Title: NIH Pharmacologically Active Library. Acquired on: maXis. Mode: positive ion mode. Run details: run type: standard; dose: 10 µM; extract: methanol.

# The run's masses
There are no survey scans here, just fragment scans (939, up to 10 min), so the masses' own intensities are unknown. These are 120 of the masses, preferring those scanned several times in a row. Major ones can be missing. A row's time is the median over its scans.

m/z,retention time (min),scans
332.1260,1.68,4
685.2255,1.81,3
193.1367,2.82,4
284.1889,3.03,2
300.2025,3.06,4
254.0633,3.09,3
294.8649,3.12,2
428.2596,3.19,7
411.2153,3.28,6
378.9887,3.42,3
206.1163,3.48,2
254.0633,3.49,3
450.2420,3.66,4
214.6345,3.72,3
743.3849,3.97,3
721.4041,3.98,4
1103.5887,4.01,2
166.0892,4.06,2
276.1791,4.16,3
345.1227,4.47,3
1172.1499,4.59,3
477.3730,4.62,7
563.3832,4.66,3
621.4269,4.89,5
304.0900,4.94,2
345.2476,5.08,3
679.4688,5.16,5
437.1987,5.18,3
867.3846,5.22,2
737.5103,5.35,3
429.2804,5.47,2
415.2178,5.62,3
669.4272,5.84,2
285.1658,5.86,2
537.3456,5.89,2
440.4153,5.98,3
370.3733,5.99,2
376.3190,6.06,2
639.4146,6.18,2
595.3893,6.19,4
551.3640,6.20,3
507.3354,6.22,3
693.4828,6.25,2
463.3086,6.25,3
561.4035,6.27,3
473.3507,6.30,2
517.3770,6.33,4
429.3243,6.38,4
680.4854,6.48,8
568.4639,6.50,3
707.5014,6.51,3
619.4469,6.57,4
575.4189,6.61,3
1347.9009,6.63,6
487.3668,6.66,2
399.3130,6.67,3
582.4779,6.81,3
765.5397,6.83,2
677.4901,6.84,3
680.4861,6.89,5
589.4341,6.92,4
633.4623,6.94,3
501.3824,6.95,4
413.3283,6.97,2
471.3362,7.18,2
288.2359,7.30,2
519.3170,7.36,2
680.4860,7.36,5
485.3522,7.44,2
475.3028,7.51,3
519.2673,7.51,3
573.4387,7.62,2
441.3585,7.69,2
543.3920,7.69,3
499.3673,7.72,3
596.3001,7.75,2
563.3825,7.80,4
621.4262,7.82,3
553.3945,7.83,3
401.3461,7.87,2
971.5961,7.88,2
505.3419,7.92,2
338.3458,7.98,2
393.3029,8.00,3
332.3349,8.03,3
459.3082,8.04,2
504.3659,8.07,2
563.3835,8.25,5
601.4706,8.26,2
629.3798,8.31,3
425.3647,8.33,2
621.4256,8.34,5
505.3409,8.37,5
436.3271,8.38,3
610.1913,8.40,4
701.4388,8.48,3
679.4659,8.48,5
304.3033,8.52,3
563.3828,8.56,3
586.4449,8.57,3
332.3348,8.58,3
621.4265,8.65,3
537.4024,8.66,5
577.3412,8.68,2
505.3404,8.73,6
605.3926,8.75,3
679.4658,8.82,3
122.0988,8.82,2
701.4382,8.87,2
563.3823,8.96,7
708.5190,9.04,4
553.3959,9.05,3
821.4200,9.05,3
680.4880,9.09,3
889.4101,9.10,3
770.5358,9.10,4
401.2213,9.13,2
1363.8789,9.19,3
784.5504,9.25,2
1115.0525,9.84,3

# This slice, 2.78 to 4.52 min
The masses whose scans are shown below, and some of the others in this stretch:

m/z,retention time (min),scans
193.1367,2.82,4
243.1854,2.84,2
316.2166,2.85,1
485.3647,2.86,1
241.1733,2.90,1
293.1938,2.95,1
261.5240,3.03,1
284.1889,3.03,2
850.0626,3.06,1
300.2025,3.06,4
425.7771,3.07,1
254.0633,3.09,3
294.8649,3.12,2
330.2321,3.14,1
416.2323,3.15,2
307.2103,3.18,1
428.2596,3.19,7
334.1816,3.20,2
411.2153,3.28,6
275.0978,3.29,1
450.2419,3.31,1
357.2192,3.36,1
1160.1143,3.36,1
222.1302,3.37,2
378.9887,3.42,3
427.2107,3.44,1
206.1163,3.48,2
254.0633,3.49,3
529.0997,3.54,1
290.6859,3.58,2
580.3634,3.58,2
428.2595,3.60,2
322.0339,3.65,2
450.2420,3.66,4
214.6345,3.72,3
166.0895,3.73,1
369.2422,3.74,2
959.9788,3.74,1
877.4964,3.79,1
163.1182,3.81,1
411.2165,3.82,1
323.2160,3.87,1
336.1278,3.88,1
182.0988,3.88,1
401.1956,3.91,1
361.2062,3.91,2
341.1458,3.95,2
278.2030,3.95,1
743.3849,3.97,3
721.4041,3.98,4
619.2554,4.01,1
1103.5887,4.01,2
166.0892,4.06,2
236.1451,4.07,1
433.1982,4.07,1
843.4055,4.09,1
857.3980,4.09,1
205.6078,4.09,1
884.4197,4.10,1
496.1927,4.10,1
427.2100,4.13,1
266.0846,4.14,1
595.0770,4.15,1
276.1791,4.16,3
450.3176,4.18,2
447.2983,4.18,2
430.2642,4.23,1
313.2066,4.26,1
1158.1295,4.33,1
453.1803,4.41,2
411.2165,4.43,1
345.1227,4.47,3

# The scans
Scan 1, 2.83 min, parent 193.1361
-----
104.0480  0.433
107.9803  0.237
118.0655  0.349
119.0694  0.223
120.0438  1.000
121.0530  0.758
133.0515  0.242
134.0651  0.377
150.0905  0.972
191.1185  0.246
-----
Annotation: Tentatively Ortho-Methoxyphenylpiperazine, COc1ccccc1N1CCNCC1 (C11H16N2O, [M+H]+). Confidence 0.58.
Structure candidates for C11H16N2O [M+H]+, most likely first: Ortho-Methoxyphenylpiperazine, COc1ccccc1N1CCNCC1, p=58%; Para-Methoxyphenylpiperazine, COc1ccc(N2CCNCC2)cc1, p=18%; other, p=24%
Fragment ions: 104.0480 C7H6N+ (loss of C4H11NO); 118.0655 C8H8N+ (loss of C3H9NO); 120.0438 C7H6NO+ (loss of C4H11N); 150.0905 C9H12NO+ (loss of C2H5N)

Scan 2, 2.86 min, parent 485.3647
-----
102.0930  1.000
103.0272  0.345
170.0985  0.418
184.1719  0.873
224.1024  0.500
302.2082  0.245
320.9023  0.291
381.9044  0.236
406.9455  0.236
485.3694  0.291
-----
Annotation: Tentative composition C26H49N2O6+. A better scan would help confirm this. Some main peaks are unassigned, so the spectrum may be mixed.

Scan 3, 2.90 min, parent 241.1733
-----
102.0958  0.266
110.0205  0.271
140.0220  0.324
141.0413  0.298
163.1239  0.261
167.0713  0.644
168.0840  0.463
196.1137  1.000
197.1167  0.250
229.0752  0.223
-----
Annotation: Tentatively pheniramine, CN(C)CCC(c1ccccc1)c1ccccn1 or a related isomer (C16H20N2, [M+H]+). Some main peaks are unassigned, so the spectrum may be mixed.

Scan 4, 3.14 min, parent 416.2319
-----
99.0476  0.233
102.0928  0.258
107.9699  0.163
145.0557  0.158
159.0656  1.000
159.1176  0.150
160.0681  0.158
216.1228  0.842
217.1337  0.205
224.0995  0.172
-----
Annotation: C20H34NO8+; most likely C20H33NO8 as [M+H]+. No structure assigned. A better scan would help confirm this. Confidence 0.86.
Structure candidates for C20H33NO8 [M+H]+, most likely first: COC(=O)CCC(=O)OCCN1C(C)(C)CC(OC(=O)CCC(=O)O)CC1(C)C (in silico), p=14%; other, p=86%
Fragment ions: 102.0928 C5H12NO+; 159.0656 C7H11O4+; 159.1176 C12H15+; 216.1228 C10H18NO4+

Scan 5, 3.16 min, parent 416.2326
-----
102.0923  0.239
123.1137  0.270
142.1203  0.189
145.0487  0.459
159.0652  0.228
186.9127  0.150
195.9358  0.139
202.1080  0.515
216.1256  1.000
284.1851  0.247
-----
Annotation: Tentative composition C20H34NO8+. A better scan would help confirm this. Some main peaks are unassigned, so the spectrum may be mixed.

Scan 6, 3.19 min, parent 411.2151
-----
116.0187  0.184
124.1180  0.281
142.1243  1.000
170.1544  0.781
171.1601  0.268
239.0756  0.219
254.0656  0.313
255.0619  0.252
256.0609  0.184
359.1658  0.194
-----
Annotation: Tentative composition C24H31N2O2S+. Some main peaks are unassigned, so the spectrum may be mixed.

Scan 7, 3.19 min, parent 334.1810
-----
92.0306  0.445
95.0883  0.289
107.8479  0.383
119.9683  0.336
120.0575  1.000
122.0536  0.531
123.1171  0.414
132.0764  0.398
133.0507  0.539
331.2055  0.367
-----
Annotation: Tentative composition C20H25NNaO2+. This ion alone may not settle the call. Some main peaks are unassigned, so the spectrum may be mixed.

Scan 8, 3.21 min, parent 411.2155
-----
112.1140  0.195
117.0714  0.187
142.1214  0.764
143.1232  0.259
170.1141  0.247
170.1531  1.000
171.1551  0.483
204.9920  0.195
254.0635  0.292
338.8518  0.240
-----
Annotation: Tentatively Piperacetazine, CC(=O)c1ccc2c(c1)N(CCCN1CCC(CCO)CC1)c1ccccc1S2 (C24H30N2O2S, [M+H]+). Some main peaks are unassigned, so the spectrum may be mixed.

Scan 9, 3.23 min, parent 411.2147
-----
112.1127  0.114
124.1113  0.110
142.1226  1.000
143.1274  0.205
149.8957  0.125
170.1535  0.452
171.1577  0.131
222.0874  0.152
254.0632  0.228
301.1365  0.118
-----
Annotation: Best structure, with high confidence: Piperacetazine, CC(=O)c1ccc2c(c1)N(CCCN1CCC(CCO)CC1)c1ccccc1S2 (C24H30N2O2S, [M+H]+). Confidence 1.00.
Structure candidates for C24H30N2O2S [M+H]+, most likely first: Piperacetazine, CC(=O)c1ccc2c(c1)N(CCCN1CCC(CCO)CC1)c1ccccc1S2, p=100%; other, p=0%
Fragment ions: 112.1127 C7H14N+; 124.1113 C8H14N+; 142.1226 C8H16NO+ (piece *CN1CCC(CCO)CC1); 170.1535 C10H20NO+ (piece *CCCN1CCC(CCO)CC1); 254.0632 C15H12NOS+ (piece *CN1c2ccccc2Sc2ccc(C(C)=O)cc21); 301.1365 C17H21N2OS+ (loss of C7H10O)

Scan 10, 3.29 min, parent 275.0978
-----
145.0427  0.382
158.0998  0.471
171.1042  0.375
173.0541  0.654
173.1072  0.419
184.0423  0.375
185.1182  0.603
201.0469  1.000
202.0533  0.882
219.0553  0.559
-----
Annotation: Tentative composition C14H16N2O2P+. A better scan would help confirm this. Some main peaks are unassigned, so the spectrum may be mixed.

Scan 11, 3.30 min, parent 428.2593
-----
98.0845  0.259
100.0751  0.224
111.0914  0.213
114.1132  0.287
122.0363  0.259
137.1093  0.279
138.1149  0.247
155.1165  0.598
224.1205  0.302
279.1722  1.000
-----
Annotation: Tentatively Ranolazine, COc1ccccc1OCC(O)CN1CCN(CC(=O)Nc2c(C)cccc2C)CC1 or a related isomer (C24H33N3O4, [M+H]+). A better scan would help confirm this. Confidence 0.65.
Structure candidates for C24H33N3O4 [M+H]+, most likely first: Ranolazine, COc1ccccc1OCC(O)CN1CCN(CC(=O)Nc2c(C)cccc2C)CC1, p=38%; other, p=62%
Fragment ions: 100.0751 C5H10NO+; 111.0914 C6H11N2+; 155.1165 C8H15N2O+

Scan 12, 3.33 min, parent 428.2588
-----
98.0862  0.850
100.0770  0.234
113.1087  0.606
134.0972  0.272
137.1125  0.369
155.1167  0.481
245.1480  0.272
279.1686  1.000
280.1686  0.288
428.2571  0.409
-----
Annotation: [M+H]+ of C24H33N3O4; probably Ranolazine, COc1ccccc1OCC(O)CN1CCN(CC(=O)Nc2c(C)cccc2C)CC1 or a near isomer. A better scan would help confirm this. Confidence 0.71.
Structure candidates for C24H33N3O4 [M+H]+, most likely first: Ranolazine, COc1ccccc1OCC(O)CN1CCN(CC(=O)Nc2c(C)cccc2C)CC1, p=44%; COc1ccccc1OCC(O)CN1CCN(CC(=O)Nc2ccc(C)cc2C)CC1, p=8%; COc1ccccc1OCC(O)CN1CCN(CC(=O)Nc2cc(C)ccc2C)CC1, p=4%; other, p=44%
Fragment ions: 100.0770 C5H10NO+; 113.1087 C6H13N2+; 134.0972 C9H12N+; 155.1167 C8H15N2O+; 245.1480 C11H21N2O4+ (loss of C13H13N); 279.1686 C15H23N2O3+ (loss of C9H11NO); 280.1686 C19H22NO+ (loss of C5H12N2O3); 428.2571 precursor

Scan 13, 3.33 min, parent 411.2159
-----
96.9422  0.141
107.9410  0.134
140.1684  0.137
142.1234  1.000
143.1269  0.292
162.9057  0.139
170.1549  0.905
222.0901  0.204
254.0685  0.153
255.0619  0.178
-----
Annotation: Tentatively Piperacetazine, CC(=O)c1ccc2c(c1)N(CCCN1CCC(CCO)CC1)c1ccccc1S2 (C24H30N2O2S, [M+H]+). Confidence 0.58.
Structure candidates for C24H30N2O2S [M+H]+, most likely first: Piperacetazine, CC(=O)c1ccc2c(c1)N(CCCN1CCC(CCO)CC1)c1ccccc1S2, p=58%; other, p=42%
Fragment ions: 142.1234 C8H16NO+; 170.1549 C10H20NO+; 222.0901 C15H12NO+ (loss of C9H19NOS)

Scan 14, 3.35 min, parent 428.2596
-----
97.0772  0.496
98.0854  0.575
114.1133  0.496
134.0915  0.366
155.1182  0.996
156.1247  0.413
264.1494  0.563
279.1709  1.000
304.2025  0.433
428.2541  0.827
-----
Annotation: Tentatively Ranolazine, COc1ccccc1OCC(O)CN1CCN(CC(=O)Nc2c(C)cccc2C)CC1 (C24H33N3O4, [M+H]+). A better scan would help confirm this. Confidence 0.50.
Structure candidates for C24H33N3O4 [M+H]+, most likely first: Ranolazine, COc1ccccc1OCC(O)CN1CCN(CC(=O)Nc2c(C)cccc2C)CC1, p=50%; other, p=50%
Fragment ions: 97.0772 C5H9N2+; 134.0915 C4H12N3O2+; 155.1182 C8H15N2O+; 264.1494 C17H18N3+ (loss of C7H16O4); 428.2541 precursor

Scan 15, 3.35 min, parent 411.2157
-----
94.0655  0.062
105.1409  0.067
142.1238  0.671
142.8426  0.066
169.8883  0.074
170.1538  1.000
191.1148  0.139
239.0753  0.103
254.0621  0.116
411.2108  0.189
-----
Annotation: Tentatively Piperacetazine, CC(=O)c1ccc2c(c1)N(CCCN1CCC(CCO)CC1)c1ccccc1S2 (C24H30N2O2S, [M+H]+). Confidence 0.58. Class: Benzothiazines.
Structure candidates for C24H30N2O2S [M+H]+, most likely first: Piperacetazine, CC(=O)c1ccc2c(c1)N(CCCN1CCC(CCO)CC1)c1ccccc1S2, p=58%; other, p=42%
Fragment ions: 94.0655 C6H8N+; 142.1238 C8H16NO+; 170.1538 C10H20NO+; 254.0621 C15H12NOS+ (loss of C9H19NO); 411.2108 precursor

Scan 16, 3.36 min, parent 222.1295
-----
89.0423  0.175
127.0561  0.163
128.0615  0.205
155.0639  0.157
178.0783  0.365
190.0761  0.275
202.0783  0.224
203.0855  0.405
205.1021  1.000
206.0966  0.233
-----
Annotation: Tentatively Dizocilpine, CC12NC(Cc3ccccc31)c1ccccc12 (C16H15N, [M+H]+). Some main peaks are unassigned, so the spectrum may be mixed.

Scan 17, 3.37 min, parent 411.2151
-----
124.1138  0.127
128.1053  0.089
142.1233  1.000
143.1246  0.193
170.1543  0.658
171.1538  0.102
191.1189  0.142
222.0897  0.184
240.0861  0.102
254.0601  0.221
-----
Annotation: Best structure, with high confidence: Piperacetazine, CC(=O)c1ccc2c(c1)N(CCCN1CCC(CCO)CC1)c1ccccc1S2 (C24H30N2O2S, [M+H]+). Confidence 1.00.
Structure candidates for C24H30N2O2S [M+H]+, most likely first: Piperacetazine, CC(=O)c1ccc2c(c1)N(CCCN1CCC(CCO)CC1)c1ccccc1S2, p=100%; other, p=0%
Fragment ions: 128.1053 C7H14NO+ (piece *N1CCC(CCO)CC1); 142.1233 C8H16NO+ (piece *CN1CCC(CCO)CC1); 170.1543 C10H20NO+ (piece *CCCN1CCC(CCO)CC1); 222.0897 C15H12NO+ (loss of C9H19NOS); 240.0861 C15H14NS+ (loss of C9H17NO2); 254.0601 C15H12NOS+ (piece *CN1c2ccccc2Sc2ccc(C(C)=O)cc21)

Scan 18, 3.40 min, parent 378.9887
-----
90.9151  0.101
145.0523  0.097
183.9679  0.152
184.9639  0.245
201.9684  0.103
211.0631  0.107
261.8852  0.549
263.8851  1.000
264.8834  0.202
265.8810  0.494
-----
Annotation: Reads as inorganic or metal-containing ion. A better scan would help confirm this. Confidence 0.76.

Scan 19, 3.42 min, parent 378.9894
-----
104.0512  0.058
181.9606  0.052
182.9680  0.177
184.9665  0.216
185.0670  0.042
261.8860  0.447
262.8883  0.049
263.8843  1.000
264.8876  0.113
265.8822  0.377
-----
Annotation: Reads as inorganic or metal-containing ion. Confidence 0.80.

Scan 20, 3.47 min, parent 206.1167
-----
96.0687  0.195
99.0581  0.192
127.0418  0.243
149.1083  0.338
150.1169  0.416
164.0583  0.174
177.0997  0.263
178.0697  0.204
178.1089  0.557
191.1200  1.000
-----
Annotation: Tentative composition C12H16NO2+. May be an in-source fragment. Some main peaks are unassigned, so the spectrum may be mixed.

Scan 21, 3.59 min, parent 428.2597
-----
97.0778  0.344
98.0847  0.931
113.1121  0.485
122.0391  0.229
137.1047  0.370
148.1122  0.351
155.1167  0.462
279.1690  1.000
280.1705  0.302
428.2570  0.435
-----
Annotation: [M+H]+ of C24H33N3O4; probably Ranolazine, COc1ccccc1OCC(O)CN1CCN(CC(=O)Nc2c(C)cccc2C)CC1 or a near isomer. A better scan would help confirm this. Confidence 0.72.
Structure candidates for C24H33N3O4 [M+H]+, most likely first: Ranolazine, COc1ccccc1OCC(O)CN1CCN(CC(=O)Nc2c(C)cccc2C)CC1, p=44%; COc1ccccc1OCC(O)CN1CCN(CC(=O)Nc2ccc(C)cc2C)CC1, p=8%; COc1ccccc1OCC(O)CN1CCN(CC(=O)Nc2cc(C)ccc2C)CC1, p=4%; COc1cccc(OCC(O)CN2CCN(CC(=O)Nc3c(C)cccc3C)CC2)c1, p=3%; other, p=41%
Fragment ions: 148.1122 C10H14N+; 155.1167 C8H15N2O+; 279.1690 C15H23N2O3+ (loss of C9H11NO); 428.2570 precursor

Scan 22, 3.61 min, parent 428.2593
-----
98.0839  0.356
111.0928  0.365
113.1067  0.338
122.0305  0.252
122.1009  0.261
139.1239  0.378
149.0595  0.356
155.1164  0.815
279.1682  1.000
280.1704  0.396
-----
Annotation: [M+H]+ of C24H33N3O4; probably Ranolazine, COc1ccccc1OCC(O)CN1CCN(CC(=O)Nc2c(C)cccc2C)CC1 or a near isomer. A better scan would help confirm this. Confidence 0.70.
Structure candidates for C24H33N3O4 [M+H]+, most likely first: Ranolazine, COc1ccccc1OCC(O)CN1CCN(CC(=O)Nc2c(C)cccc2C)CC1, p=38%; COc1ccccc1OCC(O)CN1CCN(CC(=O)Nc2ccc(C)cc2C)CC1, p=7%; COc1ccccc1OCC(O)CN1CCN(CC(=O)Nc2cc(C)ccc2C)CC1, p=4%; other, p=51%
Fragment ions: 111.0928 C6H11N2+; 113.1067 C6H13N2+; 139.1239 C8H15N2+; 149.0595 C9H9O2+; 155.1164 C8H15N2O+; 279.1682 C15H23N2O3+ (loss of C9H11NO)

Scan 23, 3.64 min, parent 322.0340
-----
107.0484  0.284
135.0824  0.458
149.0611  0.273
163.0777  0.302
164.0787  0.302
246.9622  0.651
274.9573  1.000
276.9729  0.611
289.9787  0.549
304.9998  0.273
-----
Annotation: Tentative composition C12H13BrN5O+. A better scan would help confirm this. Some main peaks are unassigned, so the spectrum may be mixed.

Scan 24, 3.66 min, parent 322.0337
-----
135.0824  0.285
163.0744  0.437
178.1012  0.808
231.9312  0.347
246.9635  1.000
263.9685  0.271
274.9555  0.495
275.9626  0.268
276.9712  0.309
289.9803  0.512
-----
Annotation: Tentative composition C12H13BrN5O+. A better scan would help confirm this. Some main peaks are unassigned, so the spectrum may be mixed.

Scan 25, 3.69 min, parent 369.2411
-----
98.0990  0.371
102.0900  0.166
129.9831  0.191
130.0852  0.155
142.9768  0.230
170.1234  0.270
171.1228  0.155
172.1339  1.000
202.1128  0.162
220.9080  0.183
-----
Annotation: [M+H]+ of C19H32N2O5: Perindopril, CCCC(NC(C)C(=O)N1C(C(=O)O)CC2CCCCC21)C(=O)OCC, or an isomer much like it.

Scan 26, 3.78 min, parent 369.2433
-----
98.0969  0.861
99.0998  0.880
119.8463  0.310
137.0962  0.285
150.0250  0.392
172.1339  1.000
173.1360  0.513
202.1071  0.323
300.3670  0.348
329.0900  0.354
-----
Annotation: Tentatively Perindopril, CCCC(NC(C)C(=O)N1C(C(=O)O)CC2CCCCC21)C(=O)OCC or a related isomer (C19H32N2O5, [M+H]+). Some main peaks are unassigned, so the spectrum may be mixed.

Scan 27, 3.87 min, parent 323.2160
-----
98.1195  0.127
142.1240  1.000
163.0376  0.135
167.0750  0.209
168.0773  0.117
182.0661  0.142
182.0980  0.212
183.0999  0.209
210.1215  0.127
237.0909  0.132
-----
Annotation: Tentative composition C21H27N2O+. A better scan would help confirm this. Some main peaks are unassigned, so the spectrum may be mixed.

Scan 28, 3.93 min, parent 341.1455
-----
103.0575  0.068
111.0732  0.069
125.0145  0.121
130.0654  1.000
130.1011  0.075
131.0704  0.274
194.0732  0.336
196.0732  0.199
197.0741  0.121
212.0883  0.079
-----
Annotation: Best structure, with high confidence: Fluvoxamine, COCCCCC(=NOCCN)c1ccc(C(F)(F)F)cc1 (C15H21F3N2O2, [M+Na]+). This ion alone may not settle the call. Confidence 0.90.
Fragment ions: 111.0732 C3H9F2N2+; 130.1011 C7H13FN+; 196.0732 C8H12FNNaO2+ (loss of C7H9F2N)

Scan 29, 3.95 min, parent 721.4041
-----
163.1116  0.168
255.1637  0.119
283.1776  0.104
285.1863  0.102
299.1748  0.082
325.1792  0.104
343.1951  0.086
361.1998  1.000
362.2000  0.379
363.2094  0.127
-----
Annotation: Tentative composition C42H57O10+. This ion alone may not settle the call. Confidence 0.53.
Fragment ions: 163.1116 C11H15O+; 283.1776 C12H27O7+; 285.1863 C19H25O2+; 325.1792 C21H25O3+; 343.1951 C14H31O9+; 361.1998 C21H29O5+; 363.2094 C28H27+

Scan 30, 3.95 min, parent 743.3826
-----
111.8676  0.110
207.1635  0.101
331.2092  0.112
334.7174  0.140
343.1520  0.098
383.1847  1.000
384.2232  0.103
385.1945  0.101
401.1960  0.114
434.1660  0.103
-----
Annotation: Tentative composition C42H56NaO10+. A better scan would help confirm this. Confidence 0.74.

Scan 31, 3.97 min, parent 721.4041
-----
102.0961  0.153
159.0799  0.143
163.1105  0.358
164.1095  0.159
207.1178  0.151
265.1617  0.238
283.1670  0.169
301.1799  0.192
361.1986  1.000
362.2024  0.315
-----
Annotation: Tentative composition C42H57O10+. This ion alone may not settle the call. Confidence 0.50.
Fragment ions: 159.0799 C11H11O+; 163.1105 C11H15O+; 207.1178 C16H15+; 265.1617 C12H25O6+; 283.1670 C19H23O2+; 301.1799 C19H25O3+; 361.1986 C21H29O5+

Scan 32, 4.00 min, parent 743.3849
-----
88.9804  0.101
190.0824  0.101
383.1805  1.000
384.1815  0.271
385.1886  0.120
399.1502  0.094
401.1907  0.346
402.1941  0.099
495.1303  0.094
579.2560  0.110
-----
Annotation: Tentative composition C42H56NaO10+. A better scan would help confirm this. Confidence 0.50.

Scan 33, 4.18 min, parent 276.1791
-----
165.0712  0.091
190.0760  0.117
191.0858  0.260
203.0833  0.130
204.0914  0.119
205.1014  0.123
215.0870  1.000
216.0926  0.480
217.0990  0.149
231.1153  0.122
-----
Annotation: Tentative composition C20H22N+. Confidence 0.80.
Fragment ions: 165.0712 C13H9+ (loss of C7H13N); 191.0858 C15H11+ (loss of C5H11N); 203.0833 C16H11+ (loss of C4H11N); 205.1014 C16H13+ (loss of C4H9N); 217.0990 C17H13+ (loss of C3H9N); 231.1153 C18H15+ (loss of C2H7N)

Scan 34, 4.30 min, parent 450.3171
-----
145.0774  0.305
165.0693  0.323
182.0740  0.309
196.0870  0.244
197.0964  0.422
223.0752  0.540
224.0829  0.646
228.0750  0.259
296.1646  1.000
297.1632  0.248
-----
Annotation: Best structure, with high confidence: Snc 80, C=CCN1CC(C)N(C(c2ccc(C(=O)N(CC)CC)cc2)c2cccc(OC)c2)CC1C (C28H39N3O2, [M+H]+). Confidence 0.94. Class: Benzene and substituted derivatives.
Structure candidates for C28H39N3O2 [M+H]+, most likely first: Snc 80, C=CCN1CC(C)N(C(c2ccc(C(=O)N(CC)CC)cc2)c2cccc(OC)c2)CC1C, p=94%; other, p=6%
Fragment ions: 145.0774 C9H9N2+; 165.0693 C13H9+; 196.0870 C12H10N3+; 197.0964 C14H13O+; 223.0752 C15H11O2+; 224.0829 C13H10N3O+; 228.0750 C12H10N3O2+; 296.1646 C19H22NO2+ (piece *C(c1ccc(C(=O)N(CC)CC)cc1)c1cccc(OC)c1)

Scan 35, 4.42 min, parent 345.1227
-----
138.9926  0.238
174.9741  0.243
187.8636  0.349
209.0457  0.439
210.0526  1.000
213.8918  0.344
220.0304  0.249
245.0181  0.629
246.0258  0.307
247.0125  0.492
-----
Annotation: Composition C19H22ClN2S+; not identified further. A better scan would help confirm this. Some main peaks are unassigned, so the spectrum may be mixed.

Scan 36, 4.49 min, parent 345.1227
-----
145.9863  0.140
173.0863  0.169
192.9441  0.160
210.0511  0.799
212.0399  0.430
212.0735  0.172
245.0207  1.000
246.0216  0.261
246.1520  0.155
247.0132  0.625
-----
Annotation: Tentative composition C19H22ClN2S+. A better scan would help confirm this.

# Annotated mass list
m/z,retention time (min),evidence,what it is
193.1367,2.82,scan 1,"tentatively Ortho-Methoxyphenylpiperazine, C11H16N2O [M+H]+"
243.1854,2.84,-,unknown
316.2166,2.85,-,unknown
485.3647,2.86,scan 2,tentatively C26H49N2O6+ (the spectrum may be mixed)
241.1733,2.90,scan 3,"tentatively pheniramine or an isomer, C16H20N2 [M+H]+ (the spectrum may be mixed)"
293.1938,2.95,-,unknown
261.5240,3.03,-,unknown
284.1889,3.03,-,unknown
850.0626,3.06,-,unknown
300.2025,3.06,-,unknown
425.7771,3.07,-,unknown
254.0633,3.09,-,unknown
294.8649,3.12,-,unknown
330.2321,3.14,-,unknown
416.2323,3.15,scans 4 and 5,probably C20H33NO8 [M+H]+
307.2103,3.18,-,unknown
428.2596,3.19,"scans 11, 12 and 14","likely Ranolazine or an isomer, C24H33N3O4 [M+H]+"
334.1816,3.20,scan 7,tentatively C20H25NNaO2+ (the spectrum may be mixed)
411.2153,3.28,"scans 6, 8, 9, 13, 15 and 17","Piperacetazine, C24H30N2O2S [M+H]+"
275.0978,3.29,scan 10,tentatively C14H16N2O2P+ (the spectrum may be mixed)
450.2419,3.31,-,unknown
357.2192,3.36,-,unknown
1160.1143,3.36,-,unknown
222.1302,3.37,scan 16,"tentatively Dizocilpine, C16H15N [M+H]+ (the spectrum may be mixed)"
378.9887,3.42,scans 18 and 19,probably an inorganic or metal-containing ion
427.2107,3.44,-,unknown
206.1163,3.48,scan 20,tentatively C12H16NO2+ (the spectrum may be mixed)
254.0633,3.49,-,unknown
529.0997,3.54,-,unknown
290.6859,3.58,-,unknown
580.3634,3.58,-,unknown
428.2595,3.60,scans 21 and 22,"likely Ranolazine or an isomer, C24H33N3O4 [M+H]+"
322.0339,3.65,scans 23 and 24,tentatively C12H13BrN5O+ (the spectrum may be mixed)
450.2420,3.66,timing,probably [M+Na]+ of the molecule that gives 428.2595 (likely Ranolazine or an isomer)
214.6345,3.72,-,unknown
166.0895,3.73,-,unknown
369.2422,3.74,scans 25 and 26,"likely Perindopril or an isomer, C19H32N2O5 [M+H]+"
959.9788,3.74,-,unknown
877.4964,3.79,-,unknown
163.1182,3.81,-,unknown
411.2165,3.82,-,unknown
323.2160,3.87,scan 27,tentatively C21H27N2O+ (the spectrum may be mixed)
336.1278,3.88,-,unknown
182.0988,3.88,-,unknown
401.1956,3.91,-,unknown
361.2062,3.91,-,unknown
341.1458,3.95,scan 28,"likely Fluvoxamine, C15H21F3N2O2 [M+Na]+"
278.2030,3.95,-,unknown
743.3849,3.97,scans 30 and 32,tentatively C42H56NaO10+
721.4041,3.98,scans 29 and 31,tentatively C42H57O10+
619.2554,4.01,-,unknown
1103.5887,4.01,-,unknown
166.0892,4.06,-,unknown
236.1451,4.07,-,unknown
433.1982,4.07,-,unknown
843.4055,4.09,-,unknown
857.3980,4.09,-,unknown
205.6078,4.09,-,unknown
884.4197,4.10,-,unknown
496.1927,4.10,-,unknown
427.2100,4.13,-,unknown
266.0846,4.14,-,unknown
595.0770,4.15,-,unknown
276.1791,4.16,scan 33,tentatively C20H22N+
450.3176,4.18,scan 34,"Snc 80, C28H39N3O2 [M+H]+"
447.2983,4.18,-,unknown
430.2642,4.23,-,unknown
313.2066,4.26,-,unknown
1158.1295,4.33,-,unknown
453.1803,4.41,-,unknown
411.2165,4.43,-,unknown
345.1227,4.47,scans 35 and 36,probably C19H22ClN2S+ (the spectrum may be mixed)

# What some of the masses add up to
- At 3.60 min, 2 masses probably come from one molecule, likely Ranolazine or an isomer (C24H33N3O4): 428.2595 [M+H]+ and 450.2420 [M+Na]+.